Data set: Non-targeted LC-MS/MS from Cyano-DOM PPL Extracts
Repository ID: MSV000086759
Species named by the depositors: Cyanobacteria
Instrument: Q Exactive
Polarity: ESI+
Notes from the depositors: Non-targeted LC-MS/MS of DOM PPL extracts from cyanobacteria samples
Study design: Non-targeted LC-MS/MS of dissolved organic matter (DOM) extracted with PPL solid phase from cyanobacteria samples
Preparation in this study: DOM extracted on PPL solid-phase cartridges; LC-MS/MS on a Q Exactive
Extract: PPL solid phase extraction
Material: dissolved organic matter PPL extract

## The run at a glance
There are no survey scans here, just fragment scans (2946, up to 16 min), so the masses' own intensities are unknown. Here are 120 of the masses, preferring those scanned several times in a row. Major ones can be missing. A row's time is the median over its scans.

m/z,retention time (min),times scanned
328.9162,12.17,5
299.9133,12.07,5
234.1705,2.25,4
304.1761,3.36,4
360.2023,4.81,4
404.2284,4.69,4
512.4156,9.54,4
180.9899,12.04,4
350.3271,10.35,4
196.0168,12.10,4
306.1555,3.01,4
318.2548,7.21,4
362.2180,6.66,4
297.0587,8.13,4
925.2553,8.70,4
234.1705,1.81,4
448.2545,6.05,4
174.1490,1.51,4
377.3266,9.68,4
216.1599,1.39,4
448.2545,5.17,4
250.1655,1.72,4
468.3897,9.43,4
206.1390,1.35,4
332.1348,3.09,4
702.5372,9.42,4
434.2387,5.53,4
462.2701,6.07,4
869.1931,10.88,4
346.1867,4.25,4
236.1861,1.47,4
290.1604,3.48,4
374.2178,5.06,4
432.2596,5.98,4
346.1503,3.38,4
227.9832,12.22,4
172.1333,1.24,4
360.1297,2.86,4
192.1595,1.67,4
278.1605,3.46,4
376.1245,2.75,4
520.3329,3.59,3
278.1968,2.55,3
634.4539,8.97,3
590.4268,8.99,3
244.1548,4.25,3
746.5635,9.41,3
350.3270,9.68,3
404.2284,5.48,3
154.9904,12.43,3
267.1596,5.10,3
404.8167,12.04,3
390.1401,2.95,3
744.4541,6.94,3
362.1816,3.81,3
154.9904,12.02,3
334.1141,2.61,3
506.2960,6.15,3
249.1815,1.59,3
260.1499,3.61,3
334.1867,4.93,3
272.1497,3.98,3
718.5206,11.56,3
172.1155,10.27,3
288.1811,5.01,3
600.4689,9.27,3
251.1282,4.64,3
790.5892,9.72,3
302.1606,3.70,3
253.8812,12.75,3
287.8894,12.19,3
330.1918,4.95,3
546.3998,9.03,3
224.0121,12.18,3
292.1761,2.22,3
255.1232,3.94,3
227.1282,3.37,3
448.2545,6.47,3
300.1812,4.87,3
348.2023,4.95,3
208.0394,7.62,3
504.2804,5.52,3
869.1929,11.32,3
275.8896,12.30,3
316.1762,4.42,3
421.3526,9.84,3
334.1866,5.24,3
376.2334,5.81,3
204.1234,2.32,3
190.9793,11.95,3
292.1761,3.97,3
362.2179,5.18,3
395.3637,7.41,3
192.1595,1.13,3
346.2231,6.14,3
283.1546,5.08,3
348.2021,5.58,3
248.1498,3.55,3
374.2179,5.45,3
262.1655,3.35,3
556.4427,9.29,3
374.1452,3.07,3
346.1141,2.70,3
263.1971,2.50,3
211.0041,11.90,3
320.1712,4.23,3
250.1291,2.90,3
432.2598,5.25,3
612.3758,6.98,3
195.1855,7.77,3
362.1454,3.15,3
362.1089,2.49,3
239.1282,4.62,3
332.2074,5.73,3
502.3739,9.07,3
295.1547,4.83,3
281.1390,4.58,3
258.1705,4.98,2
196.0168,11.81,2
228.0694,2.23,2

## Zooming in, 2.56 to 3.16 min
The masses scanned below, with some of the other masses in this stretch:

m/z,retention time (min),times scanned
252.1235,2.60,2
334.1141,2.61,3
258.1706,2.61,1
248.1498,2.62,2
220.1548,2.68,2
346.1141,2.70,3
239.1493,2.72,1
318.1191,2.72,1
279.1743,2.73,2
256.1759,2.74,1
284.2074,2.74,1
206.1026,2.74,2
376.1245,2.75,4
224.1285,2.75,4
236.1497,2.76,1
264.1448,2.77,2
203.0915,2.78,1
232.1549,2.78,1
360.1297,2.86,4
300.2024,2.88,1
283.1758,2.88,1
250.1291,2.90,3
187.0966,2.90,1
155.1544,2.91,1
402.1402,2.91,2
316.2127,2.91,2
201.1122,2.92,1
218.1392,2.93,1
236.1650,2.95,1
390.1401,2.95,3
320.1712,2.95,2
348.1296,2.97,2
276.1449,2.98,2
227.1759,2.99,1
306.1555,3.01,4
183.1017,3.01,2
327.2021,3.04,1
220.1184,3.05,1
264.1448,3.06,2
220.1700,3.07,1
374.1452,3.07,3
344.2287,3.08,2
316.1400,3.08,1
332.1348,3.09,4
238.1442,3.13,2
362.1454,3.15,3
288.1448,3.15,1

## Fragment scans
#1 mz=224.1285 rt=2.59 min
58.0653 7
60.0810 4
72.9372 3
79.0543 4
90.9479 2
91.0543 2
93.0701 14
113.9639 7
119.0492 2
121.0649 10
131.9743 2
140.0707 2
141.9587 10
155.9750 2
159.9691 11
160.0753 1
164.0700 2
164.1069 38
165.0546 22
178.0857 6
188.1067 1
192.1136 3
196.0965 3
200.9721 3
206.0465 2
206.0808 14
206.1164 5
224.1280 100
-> Ion formula C12H18NO3+; adduct and structure open.
Peak formulas, by exact mass:
58.0653: C3H8N+
60.0810: C3H10N+
79.0543: C6H7+
91.0543: C7H7+
93.0701: C7H9+
119.0492: C8H7O+
121.0649: C8H9O+
140.0707: C7H10NO2+ (C5H8O lost)
164.0700: C9H10NO2+ (C3H8O lost)
164.1069: C10H14NO+ (C2H4O2 lost)
165.0546: C9H9O3+ (C3H9N lost)
178.0857: C10H12NO2+ (C2H6O lost)
196.0965: C10H14NO3+ (C2H4 lost)
206.1164: C12H16NO2+ (H2O lost)
224.1280: C12H18NO3+ (precursor)

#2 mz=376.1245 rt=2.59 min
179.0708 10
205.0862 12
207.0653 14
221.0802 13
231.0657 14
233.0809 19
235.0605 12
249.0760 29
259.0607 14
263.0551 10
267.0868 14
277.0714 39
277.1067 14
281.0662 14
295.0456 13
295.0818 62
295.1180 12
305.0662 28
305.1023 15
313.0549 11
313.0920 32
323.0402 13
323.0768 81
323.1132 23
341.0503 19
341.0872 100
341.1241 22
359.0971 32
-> C15H22NO10+; most likely C15H18O10 as [M+NH4]+. No structure assigned.
Peak formulas, by exact mass:
179.0708: C10H11O3+
205.0862: C12H13O3+
207.0653: C11H11O4+
221.0802: C12H13O4+
231.0657: C13H11O4+
233.0809: C13H13O4+
235.0605: C12H11O5+
249.0760: C13H13O5+
259.0607: C14H11O5+
263.0551: C13H11O6+
267.0868: C13H15O6+
277.0714: C14H13O6+
281.0662: C13H13O7+
295.0456: C13H11O8+
295.0818: C14H15O7+
305.0662: C15H13O7+
313.0549: C13H13O9+
313.0920: C14H17O8+ (CH5NO2 lost)
323.0768: C15H15O8+ (2 H2O + NH3 lost)
341.0872: C15H17O9+ (H2O + NH3 lost)
359.0971: C15H19O10+ (NH3 lost)

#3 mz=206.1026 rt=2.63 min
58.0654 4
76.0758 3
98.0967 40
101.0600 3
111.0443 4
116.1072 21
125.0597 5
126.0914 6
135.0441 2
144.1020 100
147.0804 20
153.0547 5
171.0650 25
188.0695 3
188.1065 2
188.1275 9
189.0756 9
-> Ion formula C8H16NO5+; adduct and structure open. A better scan would help confirm this.
Peak formulas, by exact mass:
111.0443: C6H7O2+
125.0597: C7H9O2+
153.0547: C8H9O3+ (2 H2O + NH3 lost)
171.0650: C8H11O4+ (H2O + NH3 lost)
189.0756: C8H13O5+ (NH3 lost)

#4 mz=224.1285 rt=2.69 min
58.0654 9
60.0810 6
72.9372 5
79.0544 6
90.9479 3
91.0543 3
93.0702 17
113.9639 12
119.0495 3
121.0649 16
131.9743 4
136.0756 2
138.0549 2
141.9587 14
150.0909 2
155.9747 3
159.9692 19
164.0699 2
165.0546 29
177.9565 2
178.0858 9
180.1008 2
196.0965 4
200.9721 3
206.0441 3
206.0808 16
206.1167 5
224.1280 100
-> Ion formula C12H18NO3+; adduct and structure open.
Peak formulas, by exact mass:
58.0654: C3H8N+
60.0810: C3H10N+
79.0544: C6H7+
91.0543: C7H7+
93.0702: C7H9+
119.0495: C8H7O+
121.0649: C8H9O+
136.0756: C8H10NO+ (C4H8O2 lost)
138.0549: C7H8NO2+ (C5H10O lost)
150.0909: C9H12NO+ (C3H6O2 lost)
164.0699: C9H10NO2+ (C3H8O lost)
165.0546: C9H9O3+ (C3H9N lost)
178.0858: C10H12NO2+ (C2H6O lost)
196.0965: C10H14NO3+ (C2H4 lost)
206.1167: C12H16NO2+ (H2O lost)
224.1280: C12H18NO3+ (precursor)

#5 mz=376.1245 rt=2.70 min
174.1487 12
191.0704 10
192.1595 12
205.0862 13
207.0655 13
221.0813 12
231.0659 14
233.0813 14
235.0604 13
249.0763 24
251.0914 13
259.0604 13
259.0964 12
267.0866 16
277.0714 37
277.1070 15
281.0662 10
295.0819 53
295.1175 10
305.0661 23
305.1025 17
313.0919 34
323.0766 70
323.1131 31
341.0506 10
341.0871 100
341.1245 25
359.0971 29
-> C15H22NO10+; most likely C15H18O10 as [M+NH4]+. No structure assigned.
Peak formulas, by exact mass:
191.0704: C11H11O3+
205.0862: C12H13O3+
207.0655: C11H11O4+
221.0813: C12H13O4+
231.0659: C13H11O4+
233.0813: C13H13O4+
235.0604: C12H11O5+
249.0763: C13H13O5+
251.0914: C13H15O5+
259.0604: C14H11O5+
267.0866: C13H15O6+
277.0714: C14H13O6+
281.0662: C13H13O7+
295.0819: C14H15O7+
305.0661: C15H13O7+
313.0919: C14H17O8+ (CH5NO2 lost)
323.0766: C15H15O8+ (2 H2O + NH3 lost)
341.0871: C15H17O9+ (H2O + NH3 lost)
359.0971: C15H19O10+ (NH3 lost)

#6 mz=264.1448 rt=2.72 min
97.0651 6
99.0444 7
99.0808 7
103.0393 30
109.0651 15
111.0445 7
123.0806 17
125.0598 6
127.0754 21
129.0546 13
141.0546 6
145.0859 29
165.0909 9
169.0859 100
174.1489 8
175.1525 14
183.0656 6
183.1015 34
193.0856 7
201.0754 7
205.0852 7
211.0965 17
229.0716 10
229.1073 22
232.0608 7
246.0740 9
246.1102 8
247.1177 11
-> C11H22NO6+; most likely C11H18O6 as [M+NH4]+. No structure assigned.
Peak formulas, by exact mass:
97.0651: C6H9O+
99.0444: C5H7O2+
99.0808: C6H11O+
103.0393: C4H7O3+
109.0651: C7H9O+
111.0445: C6H7O2+
123.0806: C8H11O+
125.0598: C7H9O2+
127.0754: C7H11O2+
129.0546: C6H9O3+
141.0546: C7H9O3+
145.0859: C7H13O3+
165.0909: C10H13O2+
169.0859: C9H13O3+
174.1489: C9H20NO2+ (C2H2O4 lost)
183.0656: C9H11O4+
183.1015: C10H15O3+
193.0856: C11H13O3+
201.0754: C9H13O5+
211.0965: C11H15O4+ (2 H2O + NH3 lost)
229.1073: C11H17O5+ (H2O + NH3 lost)
247.1177: C11H19O6+ (NH3 lost)

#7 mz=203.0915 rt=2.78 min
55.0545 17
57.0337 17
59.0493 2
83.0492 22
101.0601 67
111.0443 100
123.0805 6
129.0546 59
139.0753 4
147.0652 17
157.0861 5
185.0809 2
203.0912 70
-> C9H15O5+; most likely C9H14O5 as [M+H]+. No structure assigned.
Candidates, with the chance of each:
6-(2,3-dihydroxypropoxy)-6-oxohexanoic acid, O=C(O)CCCCC(=O)OCC(O)CO as [M+H-H2O]+, p=9%
6-(oxiran-2-ylmethoxy)-6-oxohexanoic acid, O=C(O)CCCCC(=O)OCC1CO1 as [M+H]+, p=3%
O=C1CCCCC(=O)OCC(O)CO1 as [M+H]+ (in silico), p=3%
not listed, p=85%
Peak formulas, by exact mass:
55.0545: C4H7+
57.0337: C3H5O+
83.0492: C5H7O+
101.0601: C5H9O2+
111.0443: C6H7O2+ (C3H8O3 lost)
123.0805: C8H11O+ (CH4O4 lost)
129.0546: C6H9O3+ (C3H6O2 lost)
139.0753: C8H11O2+ (CH2O2 + H2O lost)
147.0652: C6H11O4+ (C3H4O lost)
157.0861: C8H13O3+ (CH2O2 lost)
203.0912: C9H15O5+ (precursor)

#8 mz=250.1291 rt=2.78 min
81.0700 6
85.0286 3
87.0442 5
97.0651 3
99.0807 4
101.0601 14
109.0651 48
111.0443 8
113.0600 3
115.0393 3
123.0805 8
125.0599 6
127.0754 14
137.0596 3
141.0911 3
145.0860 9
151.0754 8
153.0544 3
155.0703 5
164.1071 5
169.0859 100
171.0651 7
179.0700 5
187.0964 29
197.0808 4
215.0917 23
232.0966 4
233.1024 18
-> Ion formula C10H20NO6+; adduct and structure open.
Peak formulas, by exact mass:
81.0700: C6H9+
87.0442: C4H7O2+
99.0807: C6H11O+
101.0601: C5H9O2+
109.0651: C7H9O+
111.0443: C6H7O2+
123.0805: C8H11O+
125.0599: C7H9O2+
127.0754: C7H11O2+
145.0860: C7H13O3+
151.0754: C9H11O2+
155.0703: C8H11O3+
169.0859: C9H13O3+
171.0651: C8H11O4+
179.0700: C10H11O3+
187.0964: C9H15O4+ (CH5NO2 lost)
215.0917: C10H15O5+ (H2O + NH3 lost)
233.1024: C10H17O6+ (NH3 lost)

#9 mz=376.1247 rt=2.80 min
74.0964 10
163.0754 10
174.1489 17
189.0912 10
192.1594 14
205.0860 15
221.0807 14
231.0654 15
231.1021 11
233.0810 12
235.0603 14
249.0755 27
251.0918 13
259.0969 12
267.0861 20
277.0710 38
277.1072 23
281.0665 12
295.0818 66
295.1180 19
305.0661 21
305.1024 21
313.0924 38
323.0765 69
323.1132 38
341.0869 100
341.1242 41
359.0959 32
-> C15H22NO10+; most likely C15H18O10 as [M+NH4]+. No structure assigned.
Peak formulas, by exact mass:
163.0754: C10H11O2+
189.0912: C12H13O2+
205.0860: C12H13O3+
221.0807: C12H13O4+
231.0654: C13H11O4+
231.1021: C14H15O3+
233.0810: C13H13O4+
235.0603: C12H11O5+
249.0755: C13H13O5+
251.0918: C13H15O5+
267.0861: C13H15O6+
277.0710: C14H13O6+
281.0665: C13H13O7+
295.0818: C14H15O7+
305.0661: C15H13O7+
313.0924: C14H17O8+ (CH5NO2 lost)
323.0765: C15H15O8+ (2 H2O + NH3 lost)
341.0869: C15H17O9+ (H2O + NH3 lost)
359.0959: C15H19O10+ (NH3 lost)

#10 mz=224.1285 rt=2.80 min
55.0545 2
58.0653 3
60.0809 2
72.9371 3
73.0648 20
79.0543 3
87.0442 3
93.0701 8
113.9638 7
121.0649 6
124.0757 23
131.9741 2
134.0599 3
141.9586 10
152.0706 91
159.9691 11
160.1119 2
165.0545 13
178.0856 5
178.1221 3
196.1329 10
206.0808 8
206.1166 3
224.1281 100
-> Ion formula C12H18NO3+; adduct and structure open.
Peak formulas, by exact mass:
73.0648: C4H9O+
93.0701: C7H9+
121.0649: C8H9O+
124.0757: C7H10NO+
152.0706: C8H10NO2+ (C4H8O lost)
165.0545: C9H9O3+ (C3H9N lost)
178.0856: C10H12NO2+ (C2H6O lost)
196.1329: C11H18NO2+ (CO lost)
224.1281: C12H18NO3+ (precursor)

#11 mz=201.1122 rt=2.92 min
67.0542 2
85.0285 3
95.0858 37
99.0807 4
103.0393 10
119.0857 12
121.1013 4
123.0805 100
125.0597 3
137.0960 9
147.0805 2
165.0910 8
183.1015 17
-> Ion formula C10H17O4+; adduct and structure open.
Peak formulas, by exact mass:
95.0858: C7H11+
103.0393: C4H7O3+ (C6H10O lost)
119.0857: C9H11+
121.1013: C9H13+ (CH4O4 lost)
123.0805: C8H11O+ (C2H6O3 lost)
137.0960: C9H13O+ (CH2O2 + H2O lost)
165.0910: C10H13O2+ (2 H2O lost)
183.1015: C10H15O3+ (H2O lost)

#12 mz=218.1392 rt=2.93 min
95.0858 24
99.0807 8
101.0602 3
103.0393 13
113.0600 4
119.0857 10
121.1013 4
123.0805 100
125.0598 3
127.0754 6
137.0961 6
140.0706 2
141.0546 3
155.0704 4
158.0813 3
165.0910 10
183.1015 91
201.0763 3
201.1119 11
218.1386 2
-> Ion formula C10H20NO4+; adduct and structure open.
Peak formulas, by exact mass:
95.0858: C7H11+
99.0807: C6H11O+
103.0393: C4H7O3+
119.0857: C9H11+
123.0805: C8H11O+
127.0754: C7H11O2+ (C3H9NO2 lost)
137.0961: C9H13O+
155.0704: C8H11O3+
165.0910: C10H13O2+ (2 H2O + NH3 lost)
183.1015: C10H15O3+ (H2O + NH3 lost)
201.1119: C10H17O4+ (NH3 lost)
218.1386: C10H20NO4+ (precursor)

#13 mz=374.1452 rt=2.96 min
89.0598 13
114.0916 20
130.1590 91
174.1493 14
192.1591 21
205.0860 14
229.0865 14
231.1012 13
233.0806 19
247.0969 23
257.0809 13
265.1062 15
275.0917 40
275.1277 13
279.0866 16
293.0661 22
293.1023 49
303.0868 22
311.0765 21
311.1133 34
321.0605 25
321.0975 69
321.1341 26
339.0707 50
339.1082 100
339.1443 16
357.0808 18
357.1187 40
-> Ion formula C16H24NO9+; adduct and structure open.
Peak formulas, by exact mass:
89.0598: C4H9O2+
174.1493: C9H20NO2+
205.0860: C12H13O3+
229.0865: C14H13O3+
231.1012: C14H15O3+
233.0806: C13H13O4+
247.0969: C14H15O4+
257.0809: C15H13O4+
265.1062: C14H17O5+
275.0917: C15H15O5+
279.0866: C14H15O6+
293.0661: C14H13O7+
293.1023: C15H17O6+
303.0868: C16H15O6+
311.0765: C14H15O8+
311.1133: C15H19O7+ (CH5NO2 lost)
321.0975: C16H17O7+ (2 H2O + NH3 lost)
339.1082: C16H19O8+ (H2O + NH3 lost)
357.1187: C16H21O9+ (NH3 lost)

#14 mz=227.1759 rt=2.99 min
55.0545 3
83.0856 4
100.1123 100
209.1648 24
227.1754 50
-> Ion formula C12H23N2O2+; adduct and structure open.
Peak formulas, by exact mass:
83.0856: C6H11+
100.1123: C6H14N+
209.1648: C12H21N2O+ (H2O lost)
227.1754: C12H23N2O2+ (precursor)

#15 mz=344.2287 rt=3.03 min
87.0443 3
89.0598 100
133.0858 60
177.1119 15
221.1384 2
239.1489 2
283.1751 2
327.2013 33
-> heptaethylene glycol, OCCOCCOCCOCCOCCOCCOCCO; C14H30O8, [M+NH4]+. No standard was run.
Candidates for C14H30O8 [M+NH4]+, with the chance of each:
heptaethylene glycol, OCCOCCOCCOCCOCCOCCOCCO, p=96%
not listed, p=4%
Peak formulas, by exact mass:
89.0598: C4H9O2+
133.0858: C6H13O3+
177.1119: C8H17O4+
327.2013: C14H31O8+ (NH3 lost)

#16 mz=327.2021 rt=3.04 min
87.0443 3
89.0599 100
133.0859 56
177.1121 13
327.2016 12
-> Elutes with scan 15, and together they fit one molecule, C14H30O8, as [M+NH4]+ there and [M+H]+ here. So this ion is probably C14H31O8+.
Peak formulas, by exact mass:
89.0599: C4H9O2+
133.0859: C6H13O3+
177.1121: C8H17O4+
327.2016: C14H31O8+ (precursor)

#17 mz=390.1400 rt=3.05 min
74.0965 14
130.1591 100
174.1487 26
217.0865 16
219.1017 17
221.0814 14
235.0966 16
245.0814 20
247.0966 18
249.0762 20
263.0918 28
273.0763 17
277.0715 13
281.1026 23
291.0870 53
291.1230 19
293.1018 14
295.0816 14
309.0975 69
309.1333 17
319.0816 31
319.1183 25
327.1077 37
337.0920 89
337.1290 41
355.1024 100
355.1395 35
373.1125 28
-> Ion formula C16H24NO10+; adduct and structure open.
Peak formulas, by exact mass:
174.1487: C9H20NO2+
217.0865: C13H13O3+
219.1017: C13H15O3+
221.0814: C12H13O4+
235.0966: C13H15O4+
245.0814: C14H13O4+
247.0966: C14H15O4+
249.0762: C13H13O5+
263.0918: C14H15O5+
273.0763: C15H13O5+
277.0715: C14H13O6+
281.1026: C14H17O6+
291.0870: C15H15O6+
293.1018: C15H17O6+
295.0816: C14H15O7+
309.0975: C15H17O7+
319.0816: C16H15O7+
327.1077: C15H19O8+ (CH5NO2 lost)
337.0920: C16H17O8+ (2 H2O + NH3 lost)
355.1024: C16H19O9+ (H2O + NH3 lost)
373.1125: C16H21O10+ (NH3 lost)

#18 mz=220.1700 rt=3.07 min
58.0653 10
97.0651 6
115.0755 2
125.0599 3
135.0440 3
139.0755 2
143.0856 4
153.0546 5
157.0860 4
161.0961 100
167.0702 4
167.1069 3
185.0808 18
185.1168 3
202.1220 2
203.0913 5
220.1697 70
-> Ion formula C14H22NO+; adduct and structure open.
Peak formulas, by exact mass:
58.0653: C3H8N+
97.0651: C6H9O+
143.0856: C11H11+
161.0961: C11H13O+ (C3H9N lost)
220.1697: C14H22NO+ (precursor)

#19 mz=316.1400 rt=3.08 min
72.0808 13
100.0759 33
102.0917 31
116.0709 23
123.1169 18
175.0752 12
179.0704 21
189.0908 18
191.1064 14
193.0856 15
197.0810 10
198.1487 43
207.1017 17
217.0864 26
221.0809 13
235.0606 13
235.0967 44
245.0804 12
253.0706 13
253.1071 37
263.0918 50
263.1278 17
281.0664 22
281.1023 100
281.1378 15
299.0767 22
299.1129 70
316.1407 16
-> Ion formula C14H22NO7+; adduct and structure open.
Peak formulas, by exact mass:
123.1169: C9H15+
175.0752: C11H11O2+
179.0704: C10H11O3+
189.0908: C12H13O2+
191.1064: C12H15O2+
193.0856: C11H13O3+
197.0810: C10H13O4+
198.1487: C11H20NO2+
207.1017: C12H15O3+
217.0864: C13H13O3+
221.0809: C12H13O4+
235.0606: C12H11O5+
235.0967: C13H15O4+
245.0804: C14H13O4+
253.0706: C12H13O6+
253.1071: C13H17O5+ (CH5NO2 lost)
263.0918: C14H15O5+ (2 H2O + NH3 lost)
281.1023: C14H17O6+ (H2O + NH3 lost)
299.1129: C14H19O7+ (NH3 lost)
316.1407: C14H22NO7+ (precursor)

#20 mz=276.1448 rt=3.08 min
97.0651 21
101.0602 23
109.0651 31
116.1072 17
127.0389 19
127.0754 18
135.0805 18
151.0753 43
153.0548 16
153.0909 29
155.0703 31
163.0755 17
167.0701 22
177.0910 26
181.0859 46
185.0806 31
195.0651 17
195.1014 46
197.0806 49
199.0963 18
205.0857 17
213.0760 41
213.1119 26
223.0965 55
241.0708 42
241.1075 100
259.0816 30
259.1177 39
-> C12H22NO6+; most likely C12H18O6 as [M+NH4]+. No structure assigned.
Peak formulas, by exact mass:
97.0651: C6H9O+
101.0602: C5H9O2+
109.0651: C7H9O+
127.0389: C6H7O3+
127.0754: C7H11O2+
135.0805: C9H11O+
151.0753: C9H11O2+
153.0909: C9H13O2+
155.0703: C8H11O3+
163.0755: C10H11O2+
167.0701: C9H11O3+
177.0910: C11H13O2+
181.0859: C10H13O3+
185.0806: C9H13O4+ (C3H9NO2 lost)
195.0651: C10H11O4+
195.1014: C11H15O3+
197.0806: C10H13O4+
199.0963: C10H15O4+ (C2H7NO2 lost)
205.0857: C12H13O3+
213.0760: C10H13O5+
213.1119: C11H17O4+ (CH5NO2 lost)
223.0965: C12H15O4+ (2 H2O + NH3 lost)
241.1075: C12H17O5+ (H2O + NH3 lost)
259.1177: C12H19O6+ (NH3 lost)

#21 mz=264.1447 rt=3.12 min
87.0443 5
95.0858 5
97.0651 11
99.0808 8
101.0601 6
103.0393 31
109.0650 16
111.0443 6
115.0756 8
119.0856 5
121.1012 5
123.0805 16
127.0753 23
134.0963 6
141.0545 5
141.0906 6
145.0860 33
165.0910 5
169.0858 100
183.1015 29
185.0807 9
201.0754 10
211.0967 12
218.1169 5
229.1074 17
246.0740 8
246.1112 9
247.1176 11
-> Ion formula C11H22NO6+; adduct and structure open.
Peak formulas, by exact mass:
87.0443: C4H7O2+
95.0858: C7H11+
97.0651: C6H9O+
99.0808: C6H11O+
101.0601: C5H9O2+
103.0393: C4H7O3+
109.0650: C7H9O+
111.0443: C6H7O2+
115.0756: C6H11O2+
119.0856: C9H11+
121.1012: C9H13+
123.0805: C8H11O+
127.0753: C7H11O2+
141.0545: C7H9O3+
141.0906: C8H13O2+
145.0860: C7H13O3+
165.0910: C10H13O2+
169.0858: C9H13O3+
183.1015: C10H15O3+
185.0807: C9H13O4+
201.0754: C9H13O5+
211.0967: C11H15O4+ (2 H2O + NH3 lost)
229.1074: C11H17O5+ (H2O + NH3 lost)
247.1176: C11H19O6+ (NH3 lost)

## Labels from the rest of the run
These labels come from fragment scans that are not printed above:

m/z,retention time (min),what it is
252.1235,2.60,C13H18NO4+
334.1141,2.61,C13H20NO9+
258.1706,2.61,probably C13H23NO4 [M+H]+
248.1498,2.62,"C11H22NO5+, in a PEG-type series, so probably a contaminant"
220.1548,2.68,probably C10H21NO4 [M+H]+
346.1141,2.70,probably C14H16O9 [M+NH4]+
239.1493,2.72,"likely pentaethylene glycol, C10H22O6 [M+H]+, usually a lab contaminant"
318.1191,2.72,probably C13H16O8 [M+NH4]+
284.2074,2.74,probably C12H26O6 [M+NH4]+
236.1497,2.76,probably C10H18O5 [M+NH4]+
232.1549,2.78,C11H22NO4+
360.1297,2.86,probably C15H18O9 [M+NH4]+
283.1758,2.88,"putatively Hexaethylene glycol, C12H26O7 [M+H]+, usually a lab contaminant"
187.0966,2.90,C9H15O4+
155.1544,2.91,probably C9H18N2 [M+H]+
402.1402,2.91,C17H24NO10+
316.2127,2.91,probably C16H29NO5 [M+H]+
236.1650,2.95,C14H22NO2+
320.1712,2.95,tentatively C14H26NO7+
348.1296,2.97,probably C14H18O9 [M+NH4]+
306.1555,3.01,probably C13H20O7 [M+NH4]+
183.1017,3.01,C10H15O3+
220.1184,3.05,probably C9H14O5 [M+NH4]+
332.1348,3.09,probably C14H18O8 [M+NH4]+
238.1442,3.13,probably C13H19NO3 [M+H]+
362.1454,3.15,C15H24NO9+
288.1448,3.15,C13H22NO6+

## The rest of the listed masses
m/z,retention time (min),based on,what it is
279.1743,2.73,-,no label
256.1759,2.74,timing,"probably [M+NH4]+ of the molecule that gives 239.1493 (likely pentaethylene glycol), usually a lab contaminant"
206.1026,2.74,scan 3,probably C8H16NO5+
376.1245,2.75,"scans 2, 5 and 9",probably C15H18O10 [M+NH4]+
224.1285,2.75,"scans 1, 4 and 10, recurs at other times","C12H18NO3+ (perhaps background, or a peak's tail)"
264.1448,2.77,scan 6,probably C11H18O6 [M+NH4]+
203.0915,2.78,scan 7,probably C9H14O5 [M+H]+
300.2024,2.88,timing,"probably [M+NH4]+ of the molecule that gives 283.1758 (putatively Hexaethylene glycol), usually a lab contaminant"
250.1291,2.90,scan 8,C10H20NO6+
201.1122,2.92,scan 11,C10H17O4+
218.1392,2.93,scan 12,C10H20NO4+
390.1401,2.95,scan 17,C16H24NO10+
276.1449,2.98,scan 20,probably C12H18O6 [M+NH4]+
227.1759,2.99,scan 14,C12H23N2O2+
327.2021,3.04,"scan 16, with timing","probably [M+H]+ of the molecule that gives 344.2287 (heptaethylene glycol), usually a lab contaminant"
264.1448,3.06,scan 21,C11H22NO6+
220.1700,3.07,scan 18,C14H22NO+
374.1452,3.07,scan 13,C16H24NO9+
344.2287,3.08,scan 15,"heptaethylene glycol, C14H30O8 [M+NH4]+, usually a lab contaminant"
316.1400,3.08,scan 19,C14H22NO7+

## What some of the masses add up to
- At 2.72 min, 2 masses probably come from one molecule, likely pentaethylene glycol (C10H22O6), usually a lab contaminant: 239.1493 [M+H]+ and 256.1759 [M+NH4]+.
- At 2.88 min, 2 masses probably come from one molecule, putatively Hexaethylene glycol (C12H26O7), usually a lab contaminant: 283.1758 [M+H]+ and 300.2024 [M+NH4]+.
- At 3.08 min, 2 masses probably come from one molecule, heptaethylene glycol (C14H30O8), usually a lab contaminant: 344.2287 [M+NH4]+ and 327.2021 [M+H]+.